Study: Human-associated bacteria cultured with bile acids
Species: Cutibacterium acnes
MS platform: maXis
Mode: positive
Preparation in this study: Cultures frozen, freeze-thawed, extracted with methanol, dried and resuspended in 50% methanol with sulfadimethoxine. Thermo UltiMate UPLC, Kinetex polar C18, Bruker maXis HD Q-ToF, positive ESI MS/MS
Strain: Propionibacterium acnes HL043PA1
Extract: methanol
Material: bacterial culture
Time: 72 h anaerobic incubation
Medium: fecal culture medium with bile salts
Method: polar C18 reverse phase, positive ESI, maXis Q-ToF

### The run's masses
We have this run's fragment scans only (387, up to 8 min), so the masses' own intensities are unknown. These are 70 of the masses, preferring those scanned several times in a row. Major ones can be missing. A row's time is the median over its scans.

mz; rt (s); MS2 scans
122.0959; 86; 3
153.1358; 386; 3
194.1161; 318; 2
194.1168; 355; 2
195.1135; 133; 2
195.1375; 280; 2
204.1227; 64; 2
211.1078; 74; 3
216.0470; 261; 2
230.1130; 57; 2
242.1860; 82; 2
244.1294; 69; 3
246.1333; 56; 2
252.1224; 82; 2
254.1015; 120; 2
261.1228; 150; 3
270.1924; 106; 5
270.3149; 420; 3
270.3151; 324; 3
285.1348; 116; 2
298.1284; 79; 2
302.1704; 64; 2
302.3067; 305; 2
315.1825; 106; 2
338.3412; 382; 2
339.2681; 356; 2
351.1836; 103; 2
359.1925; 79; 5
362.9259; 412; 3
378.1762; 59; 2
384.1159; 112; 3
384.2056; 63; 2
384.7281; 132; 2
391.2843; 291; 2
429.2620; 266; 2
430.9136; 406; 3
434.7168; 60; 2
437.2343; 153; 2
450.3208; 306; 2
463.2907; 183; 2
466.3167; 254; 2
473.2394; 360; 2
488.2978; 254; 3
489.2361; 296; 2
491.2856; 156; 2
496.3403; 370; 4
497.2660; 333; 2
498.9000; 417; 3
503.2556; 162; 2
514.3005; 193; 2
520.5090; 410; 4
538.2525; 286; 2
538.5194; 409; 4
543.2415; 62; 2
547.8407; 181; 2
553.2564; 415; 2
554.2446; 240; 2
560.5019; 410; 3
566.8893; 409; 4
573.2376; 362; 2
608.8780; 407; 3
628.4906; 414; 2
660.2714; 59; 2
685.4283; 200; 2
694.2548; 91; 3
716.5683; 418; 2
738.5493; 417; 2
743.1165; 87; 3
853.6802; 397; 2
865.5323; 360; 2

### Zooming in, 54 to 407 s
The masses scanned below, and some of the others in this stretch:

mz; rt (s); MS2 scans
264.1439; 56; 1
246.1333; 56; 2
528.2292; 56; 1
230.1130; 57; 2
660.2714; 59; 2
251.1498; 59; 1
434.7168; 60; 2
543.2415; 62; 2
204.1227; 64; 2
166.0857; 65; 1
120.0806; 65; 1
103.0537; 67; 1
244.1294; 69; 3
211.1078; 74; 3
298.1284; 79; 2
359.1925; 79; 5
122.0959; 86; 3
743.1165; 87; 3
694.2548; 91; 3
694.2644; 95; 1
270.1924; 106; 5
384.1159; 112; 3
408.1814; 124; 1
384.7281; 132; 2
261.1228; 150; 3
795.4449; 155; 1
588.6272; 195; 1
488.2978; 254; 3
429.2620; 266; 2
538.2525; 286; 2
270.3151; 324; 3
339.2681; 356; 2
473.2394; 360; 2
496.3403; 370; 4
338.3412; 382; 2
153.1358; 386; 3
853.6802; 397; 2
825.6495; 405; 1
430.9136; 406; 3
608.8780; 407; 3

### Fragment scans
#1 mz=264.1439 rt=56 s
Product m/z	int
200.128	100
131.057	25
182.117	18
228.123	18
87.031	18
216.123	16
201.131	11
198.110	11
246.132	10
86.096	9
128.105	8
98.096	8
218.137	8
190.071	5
C11H22NO6+; most likely C11H21NO6 as [M+H]+. No structure assigned. Class: Carboxylic acids and derivatives.
Ranked candidates for C11H21NO6 [M+H]+:
- CC(C)CC(NCC(=O)C(O)C(O)CO)C(=O)O (0.19)
- CC(C)CC(NCC1(O)OCC(O)C1O)C(=O)O (in silico) (0.16)
- something else (0.65)
Peaks:
- 246.132 C11H20NO5+
- 228.123 C11H18NO4+
- 218.137 C10H20NO4+
- 216.123 C10H18NO4+
- 200.128 C10H18NO3+
- 190.071 C7H12NO5+
- 182.117 C10H16NO2+
- 98.096 C6H12N+
- 86.096 C5H12N+

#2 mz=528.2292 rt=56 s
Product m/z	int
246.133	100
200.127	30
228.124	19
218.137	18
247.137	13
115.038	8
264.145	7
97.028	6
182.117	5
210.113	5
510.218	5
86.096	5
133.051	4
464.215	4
The ion is C21H38NO14+.
Peaks:
- 510.218 C21H36NO13+
- 264.145 C11H22NO6+
- 246.133 C11H20NO5+
- 228.124 C11H18NO4+
- 218.137 C10H20NO4+
- 210.113 C11H16NO3+
- 200.127 C10H18NO3+
- 182.117 C10H16NO2+
- 115.038 C5H7O3+
- 97.028 C5H5O2+
- 86.096 C5H12N+

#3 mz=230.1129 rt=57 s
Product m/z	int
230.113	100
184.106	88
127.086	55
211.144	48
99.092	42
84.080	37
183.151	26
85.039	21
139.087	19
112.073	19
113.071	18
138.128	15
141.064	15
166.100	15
Tentative composition C9H16N3O4+. A better scan would help confirm this.

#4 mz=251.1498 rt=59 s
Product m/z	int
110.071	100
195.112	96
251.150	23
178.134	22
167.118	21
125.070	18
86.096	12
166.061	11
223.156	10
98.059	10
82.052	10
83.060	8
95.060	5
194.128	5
C12H19N4O2+; most likely C12H18N4O2 as [M+H]+. No structure assigned. Class: Carboxylic acids and derivatives.
Ranked candidates for C12H18N4O2 [M+H]+:
- Cyclo(histidyl-leucyl), CC(C)CC1NC(=O)C(Cc2cnc[nH]2)NC1=O (0.37)
- something else (0.63)
Peaks:
- 251.150 precursor
- 223.156 C11H19N4O+
- 195.112 C10H15N2O2+
- 194.128 C10H16N3O+
- 178.134 C10H16N3+
- 167.118 C9H15N2O+
- 166.061 C7H8N3O2+
- 125.070 C6H9N2O+
- 110.071 C5H8N3+
- 98.059 C5H8NO+
- 95.060 C5H7N2+
- 86.096 C5H12N+
- 83.060 C4H7N2+

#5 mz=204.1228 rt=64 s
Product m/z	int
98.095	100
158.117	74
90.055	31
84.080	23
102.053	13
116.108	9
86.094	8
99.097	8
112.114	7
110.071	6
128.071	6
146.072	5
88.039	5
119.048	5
The ion is C9H18NO4+. Class: Carboxylic acids and derivatives.
Peaks:
- 158.117 C8H16NO2+
- 128.071 C6H10NO2+
- 119.048 C8H7O+
- 116.108 C6H14NO+
- 98.095 C6H12N+
- 90.055 C3H8NO2+
- 88.039 C3H6NO2+
- 84.080 C5H10N+

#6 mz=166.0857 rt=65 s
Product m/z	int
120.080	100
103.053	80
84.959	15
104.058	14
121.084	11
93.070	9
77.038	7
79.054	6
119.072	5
Tentative: Phenylalanine (C9H11NO2, [M+H]+), c1ccc(CC(N)C(=O)O)cc1, or a close isomer. Belongs to Carboxylic acids and derivatives.
Peaks:
- 120.080 C8H10N+
- 103.053 C8H7+
- 93.070 C7H9+
- 79.054 C6H7+

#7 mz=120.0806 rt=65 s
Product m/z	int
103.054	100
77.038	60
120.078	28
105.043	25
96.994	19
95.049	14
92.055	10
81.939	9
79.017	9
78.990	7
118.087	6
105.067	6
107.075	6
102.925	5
The ion is C8H10N+. Possibly formed in the source.
Peaks:
- 103.054 C8H7+
- 77.038 C6H5+

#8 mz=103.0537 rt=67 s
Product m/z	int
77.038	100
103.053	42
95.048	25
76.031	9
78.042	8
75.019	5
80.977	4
The ion is C8H7+. Possibly formed in the source.
Peaks:
- 77.038 C6H5+

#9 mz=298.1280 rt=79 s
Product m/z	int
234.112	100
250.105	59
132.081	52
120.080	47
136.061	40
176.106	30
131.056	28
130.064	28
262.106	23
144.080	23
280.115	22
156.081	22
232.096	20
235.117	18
C14H20NO6+; most likely C14H19NO6 as [M+H]+. No structure assigned. Class: Carboxylic acids and derivatives.
Ranked candidates for C14H19NO6 [M+H]+:
- O=C(O)C(Cc1ccccc1)NCC(=O)C(O)C(O)CO (0.22)
- O=C(O)C(Cc1ccccc1)NCC1(O)OCC(O)C1O (0.10)
- O=CC(NC(Cc1ccccc1)C(=O)O)C(O)C(O)CO (in silico) (0.03)
- something else (0.65)
Peaks:
- 262.106 C14H16NO4+
- 234.112 C13H16NO3+
- 232.096 C13H14NO3+
- 176.106 C11H14NO+
- 156.081 C11H10N+
- 144.080 C10H10N+
- 136.061 C4H10NO4+
- 132.081 C9H10N+
- 120.080 C8H10N+

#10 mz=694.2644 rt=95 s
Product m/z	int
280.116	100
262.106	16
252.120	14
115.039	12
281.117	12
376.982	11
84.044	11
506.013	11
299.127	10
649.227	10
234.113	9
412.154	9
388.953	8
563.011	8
Fragments with one fitting formula: 115.039 C5H7O3+, 84.044 C4H6NO+. Formula: undetermined. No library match.

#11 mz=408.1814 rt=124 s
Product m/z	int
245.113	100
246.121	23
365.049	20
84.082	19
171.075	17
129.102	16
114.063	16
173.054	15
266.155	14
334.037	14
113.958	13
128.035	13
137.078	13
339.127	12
Fragments with one fitting formula: 129.102 C6H13N2O+. Formula: undetermined. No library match.

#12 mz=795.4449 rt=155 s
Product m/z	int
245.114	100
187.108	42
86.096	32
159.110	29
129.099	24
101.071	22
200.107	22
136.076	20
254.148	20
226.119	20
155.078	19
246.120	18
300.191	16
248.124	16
Fragments with one fitting formula: 101.071 C4H9N2O+, 86.096 C5H12N+. Formula: undetermined. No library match.

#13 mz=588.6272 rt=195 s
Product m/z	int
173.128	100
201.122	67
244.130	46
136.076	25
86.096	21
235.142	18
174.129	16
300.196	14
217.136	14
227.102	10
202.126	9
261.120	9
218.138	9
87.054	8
Fragments with one fitting formula: 136.076 C8H10NO+, 86.096 C5H12N+. Formula: undetermined. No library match.

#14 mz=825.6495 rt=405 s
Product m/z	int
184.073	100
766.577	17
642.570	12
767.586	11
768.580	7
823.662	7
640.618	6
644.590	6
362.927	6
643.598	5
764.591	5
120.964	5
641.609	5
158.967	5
Tentative composition C47H90N2O7P+.
Peaks:
- 767.586 C44H82NO7P+•
- 766.577 C44H81NO7P+
- 764.591 C45H83NO6P+
- 184.073 C5H15NO4P+

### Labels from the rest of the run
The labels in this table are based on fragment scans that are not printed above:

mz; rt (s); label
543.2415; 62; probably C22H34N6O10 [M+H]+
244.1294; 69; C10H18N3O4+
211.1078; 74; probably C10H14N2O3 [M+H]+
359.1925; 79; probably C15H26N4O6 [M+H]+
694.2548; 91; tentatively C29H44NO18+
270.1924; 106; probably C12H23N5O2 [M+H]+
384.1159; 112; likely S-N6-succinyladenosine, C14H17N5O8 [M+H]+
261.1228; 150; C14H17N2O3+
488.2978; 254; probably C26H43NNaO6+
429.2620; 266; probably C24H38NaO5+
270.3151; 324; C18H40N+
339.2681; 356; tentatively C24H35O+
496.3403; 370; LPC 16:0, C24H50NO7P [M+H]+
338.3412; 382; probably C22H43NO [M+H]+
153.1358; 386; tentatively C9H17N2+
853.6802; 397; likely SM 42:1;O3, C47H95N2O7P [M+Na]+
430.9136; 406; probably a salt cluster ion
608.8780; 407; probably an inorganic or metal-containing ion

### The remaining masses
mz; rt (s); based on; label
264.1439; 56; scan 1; probably C11H21NO6 [M+H]+
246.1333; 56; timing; probably [M+H-H2O]+ of the molecule that gives 264.1439 (C11H21NO6)
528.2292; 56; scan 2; C21H38NO14+
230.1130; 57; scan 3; tentatively C9H16N3O4+
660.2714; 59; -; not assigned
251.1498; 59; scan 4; probably C12H18N4O2 [M+H]+
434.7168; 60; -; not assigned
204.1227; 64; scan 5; C9H18NO4+
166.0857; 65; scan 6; tentatively Phenylalanine or an isomer, C9H11NO2 [M+H]+
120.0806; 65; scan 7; C8H10N+
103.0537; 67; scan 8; C8H7+
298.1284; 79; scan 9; probably C14H19NO6 [M+H]+
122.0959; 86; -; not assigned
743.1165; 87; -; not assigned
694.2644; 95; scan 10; not assigned
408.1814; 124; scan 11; not assigned
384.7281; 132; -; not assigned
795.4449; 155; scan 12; not assigned
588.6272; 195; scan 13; not assigned
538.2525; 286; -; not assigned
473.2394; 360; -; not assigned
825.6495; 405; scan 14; tentatively C47H90N2O7P+

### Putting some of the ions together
- At 56 s, 2 masses probably come from one molecule, C11H21NO6: 264.1439 [M+H]+ and 246.1333 [M+H-H2O]+.